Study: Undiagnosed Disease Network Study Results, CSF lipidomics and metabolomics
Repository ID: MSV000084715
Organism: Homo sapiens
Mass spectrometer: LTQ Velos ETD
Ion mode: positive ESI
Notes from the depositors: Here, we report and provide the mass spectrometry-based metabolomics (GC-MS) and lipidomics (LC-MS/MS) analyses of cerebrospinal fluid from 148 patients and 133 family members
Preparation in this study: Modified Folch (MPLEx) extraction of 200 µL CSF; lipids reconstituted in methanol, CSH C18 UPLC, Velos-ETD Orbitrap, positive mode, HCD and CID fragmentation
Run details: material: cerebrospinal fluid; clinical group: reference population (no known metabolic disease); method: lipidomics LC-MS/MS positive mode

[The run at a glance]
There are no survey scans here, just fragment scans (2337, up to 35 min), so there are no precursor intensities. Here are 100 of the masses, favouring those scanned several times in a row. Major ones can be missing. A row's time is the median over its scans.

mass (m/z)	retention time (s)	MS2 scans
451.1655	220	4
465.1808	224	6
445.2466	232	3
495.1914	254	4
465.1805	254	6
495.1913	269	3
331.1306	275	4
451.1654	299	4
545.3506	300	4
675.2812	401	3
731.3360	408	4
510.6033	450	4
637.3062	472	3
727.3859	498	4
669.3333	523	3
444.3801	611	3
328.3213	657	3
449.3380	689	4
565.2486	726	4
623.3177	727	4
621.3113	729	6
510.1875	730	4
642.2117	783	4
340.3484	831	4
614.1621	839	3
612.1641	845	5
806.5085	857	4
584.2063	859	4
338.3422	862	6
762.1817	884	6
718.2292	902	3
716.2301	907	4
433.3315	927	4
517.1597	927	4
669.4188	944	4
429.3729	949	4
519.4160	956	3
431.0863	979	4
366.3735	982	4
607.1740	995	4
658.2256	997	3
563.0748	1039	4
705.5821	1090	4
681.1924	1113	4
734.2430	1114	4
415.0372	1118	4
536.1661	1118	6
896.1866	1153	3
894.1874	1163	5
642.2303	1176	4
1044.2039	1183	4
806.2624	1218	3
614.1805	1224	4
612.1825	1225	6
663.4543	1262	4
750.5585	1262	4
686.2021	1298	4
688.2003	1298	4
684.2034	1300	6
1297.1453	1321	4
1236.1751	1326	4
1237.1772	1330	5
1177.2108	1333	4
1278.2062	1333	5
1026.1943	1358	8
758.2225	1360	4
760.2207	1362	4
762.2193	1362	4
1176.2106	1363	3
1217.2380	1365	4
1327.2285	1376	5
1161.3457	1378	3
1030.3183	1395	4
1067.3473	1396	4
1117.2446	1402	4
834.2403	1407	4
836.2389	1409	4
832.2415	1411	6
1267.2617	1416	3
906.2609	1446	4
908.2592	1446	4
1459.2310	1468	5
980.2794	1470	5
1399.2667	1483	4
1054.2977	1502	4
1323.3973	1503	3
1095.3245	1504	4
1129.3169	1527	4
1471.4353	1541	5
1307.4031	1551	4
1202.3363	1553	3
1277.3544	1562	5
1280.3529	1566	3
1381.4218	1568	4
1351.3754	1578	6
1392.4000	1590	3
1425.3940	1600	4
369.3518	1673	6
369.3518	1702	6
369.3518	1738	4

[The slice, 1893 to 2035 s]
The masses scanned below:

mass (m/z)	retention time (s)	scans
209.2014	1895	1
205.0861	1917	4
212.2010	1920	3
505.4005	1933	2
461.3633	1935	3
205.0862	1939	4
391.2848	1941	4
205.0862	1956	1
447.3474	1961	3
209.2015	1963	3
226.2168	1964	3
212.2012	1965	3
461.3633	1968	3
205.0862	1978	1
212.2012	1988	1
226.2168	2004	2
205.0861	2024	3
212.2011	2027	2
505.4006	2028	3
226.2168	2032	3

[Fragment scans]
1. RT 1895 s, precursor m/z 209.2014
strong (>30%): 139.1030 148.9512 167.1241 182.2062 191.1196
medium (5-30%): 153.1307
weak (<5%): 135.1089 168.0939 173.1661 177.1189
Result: Best ion formula, uncertain: C13H25N2+. A better scan would help confirm this. Some main peaks are unassigned, so the spectrum may be mixed.

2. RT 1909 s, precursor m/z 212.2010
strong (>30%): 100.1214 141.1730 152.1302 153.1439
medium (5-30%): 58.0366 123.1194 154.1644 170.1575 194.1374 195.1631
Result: Best ion formula, uncertain: C13H26NO+. Some main peaks are unassigned, so the spectrum may be mixed.

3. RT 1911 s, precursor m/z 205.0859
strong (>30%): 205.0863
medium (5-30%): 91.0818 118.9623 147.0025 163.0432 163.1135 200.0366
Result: Best ion formula, uncertain: C12H13O3+. A better scan would help confirm this.

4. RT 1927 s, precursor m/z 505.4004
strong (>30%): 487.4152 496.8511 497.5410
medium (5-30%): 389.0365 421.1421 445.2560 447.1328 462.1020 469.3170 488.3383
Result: Best ion formula, uncertain: C30H53N2O4+. A better scan would help confirm this. Some main peaks are unassigned, so the spectrum may be mixed.

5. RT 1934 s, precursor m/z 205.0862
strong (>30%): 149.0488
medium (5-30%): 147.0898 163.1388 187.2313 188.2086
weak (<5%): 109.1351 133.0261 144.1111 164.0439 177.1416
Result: Best ion formula, uncertain: C12H13O3+. A better scan would help confirm this. Some main peaks are unassigned, so the spectrum may be mixed.

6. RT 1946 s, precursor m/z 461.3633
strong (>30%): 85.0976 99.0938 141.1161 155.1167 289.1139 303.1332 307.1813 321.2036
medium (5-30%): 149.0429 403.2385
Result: Best ion formula, uncertain: C29H49O4+. Another ion of the same compound would help confirm this. Some main peaks are unassigned, so the spectrum may be mixed.

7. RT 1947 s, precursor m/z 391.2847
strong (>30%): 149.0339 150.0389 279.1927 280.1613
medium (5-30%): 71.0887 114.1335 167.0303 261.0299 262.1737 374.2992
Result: Best ion formula, uncertain: C24H39O4+. Some main peaks are unassigned, so the spectrum may be mixed.

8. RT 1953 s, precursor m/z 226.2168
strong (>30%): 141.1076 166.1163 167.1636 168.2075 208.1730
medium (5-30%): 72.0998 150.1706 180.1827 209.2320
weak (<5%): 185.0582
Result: Best ion formula, uncertain: C14H28NO+. A better scan would help confirm this. Some main peaks are unassigned, so the spectrum may be mixed.

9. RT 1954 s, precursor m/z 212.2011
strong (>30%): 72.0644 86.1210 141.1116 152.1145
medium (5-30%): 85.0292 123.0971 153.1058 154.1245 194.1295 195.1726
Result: Best ion formula, uncertain: C13H26NO+. Some main peaks are unassigned, so the spectrum may be mixed.

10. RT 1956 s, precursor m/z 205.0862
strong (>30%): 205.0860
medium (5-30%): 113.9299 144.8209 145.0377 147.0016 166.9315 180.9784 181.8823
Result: Best ion formula, uncertain: C12H13O3+.

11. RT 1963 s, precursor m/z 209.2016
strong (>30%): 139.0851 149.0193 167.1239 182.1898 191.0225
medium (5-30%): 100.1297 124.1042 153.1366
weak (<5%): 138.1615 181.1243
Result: Reads as siloxane background ion. A better scan would help confirm this.

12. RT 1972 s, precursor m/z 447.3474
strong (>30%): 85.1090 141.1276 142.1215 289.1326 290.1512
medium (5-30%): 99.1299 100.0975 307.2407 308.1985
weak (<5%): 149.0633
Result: Best ion formula, uncertain: C28H47O4+.

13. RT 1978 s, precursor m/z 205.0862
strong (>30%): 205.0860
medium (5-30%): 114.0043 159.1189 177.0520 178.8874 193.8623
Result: Best ion formula, uncertain: C12H13O3+.

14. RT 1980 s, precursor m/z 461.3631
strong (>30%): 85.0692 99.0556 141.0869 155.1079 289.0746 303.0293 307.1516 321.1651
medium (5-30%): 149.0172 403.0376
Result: Best ion formula, uncertain: C29H49O4+. Another ion of the same compound would help confirm this. Some main peaks are unassigned, so the spectrum may be mixed.

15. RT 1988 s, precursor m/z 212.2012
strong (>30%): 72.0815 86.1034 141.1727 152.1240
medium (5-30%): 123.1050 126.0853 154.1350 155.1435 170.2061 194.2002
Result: Best ion formula, uncertain: C13H26NO+. Some main peaks are unassigned, so the spectrum may be mixed.

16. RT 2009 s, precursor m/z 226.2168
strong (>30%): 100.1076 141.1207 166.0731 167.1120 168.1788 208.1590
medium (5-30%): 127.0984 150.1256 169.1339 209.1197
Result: No confident formula. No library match.

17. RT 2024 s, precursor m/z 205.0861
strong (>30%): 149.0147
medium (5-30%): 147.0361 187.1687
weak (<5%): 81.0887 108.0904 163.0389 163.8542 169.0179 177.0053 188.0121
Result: Best ion formula, uncertain: C12H13O3+. A better scan would help confirm this. Some main peaks are unassigned, so the spectrum may be mixed.

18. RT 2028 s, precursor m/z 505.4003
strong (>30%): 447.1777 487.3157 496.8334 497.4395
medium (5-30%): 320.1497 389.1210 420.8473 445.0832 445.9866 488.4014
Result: Best ion formula, uncertain: C30H53N2O4+. A better scan would help confirm this. Some main peaks are unassigned, so the spectrum may be mixed.

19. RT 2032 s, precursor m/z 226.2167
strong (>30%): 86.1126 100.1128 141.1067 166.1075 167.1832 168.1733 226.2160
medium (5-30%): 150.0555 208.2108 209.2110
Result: Fragments with one fitting formula: 100.1128 C6H14N+. No confident formula. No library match.

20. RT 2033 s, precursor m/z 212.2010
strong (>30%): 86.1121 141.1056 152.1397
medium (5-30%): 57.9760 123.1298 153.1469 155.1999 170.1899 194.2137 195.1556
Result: Best ion formula, uncertain: C13H26NO+. A better scan would help confirm this. Some main peaks are unassigned, so the spectrum may be mixed.

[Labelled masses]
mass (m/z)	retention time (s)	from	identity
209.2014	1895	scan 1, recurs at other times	tentatively C13H25N2+ (the spectrum may be mixed) (perhaps background, or a peak's tail)
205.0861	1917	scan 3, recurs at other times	tentatively C12H13O3+ (perhaps background, or a peak's tail)
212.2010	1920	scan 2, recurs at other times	tentatively C13H26NO+ (the spectrum may be mixed) (perhaps background, or a peak's tail)
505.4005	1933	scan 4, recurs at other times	tentatively C30H53N2O4+ (the spectrum may be mixed) (perhaps background, or a peak's tail)
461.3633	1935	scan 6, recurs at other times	tentatively C29H49O4+ (the spectrum may be mixed) (perhaps background, or a peak's tail)
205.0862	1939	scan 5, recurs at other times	tentatively C12H13O3+ (the spectrum may be mixed) (perhaps background, or a peak's tail)
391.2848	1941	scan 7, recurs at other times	tentatively C24H39O4+ (the spectrum may be mixed) (perhaps background, or a peak's tail)
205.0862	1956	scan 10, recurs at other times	tentatively C12H13O3+ (perhaps background, or a peak's tail)
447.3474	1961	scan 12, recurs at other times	tentatively C28H47O4+ (perhaps background, or a peak's tail)
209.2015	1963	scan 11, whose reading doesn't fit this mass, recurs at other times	unassigned (perhaps background, or a peak's tail)
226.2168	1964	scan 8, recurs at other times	tentatively C14H28NO+ (the spectrum may be mixed) (perhaps background, or a peak's tail)
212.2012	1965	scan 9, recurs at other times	tentatively C13H26NO+ (the spectrum may be mixed) (perhaps background, or a peak's tail)
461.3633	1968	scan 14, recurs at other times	tentatively C29H49O4+ (the spectrum may be mixed) (perhaps background, or a peak's tail)
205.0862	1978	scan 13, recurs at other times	tentatively C12H13O3+ (perhaps background, or a peak's tail)
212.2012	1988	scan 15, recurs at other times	tentatively C13H26NO+ (the spectrum may be mixed) (perhaps background, or a peak's tail)
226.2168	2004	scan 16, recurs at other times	unassigned (perhaps background, or a peak's tail)
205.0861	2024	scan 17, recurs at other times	tentatively C12H13O3+ (the spectrum may be mixed) (perhaps background, or a peak's tail)
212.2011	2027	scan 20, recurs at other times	tentatively C13H26NO+ (the spectrum may be mixed) (perhaps background, or a peak's tail)
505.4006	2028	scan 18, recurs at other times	tentatively C30H53N2O4+ (the spectrum may be mixed) (perhaps background, or a peak's tail)
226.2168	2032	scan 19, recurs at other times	unassigned (perhaps background, or a peak's tail)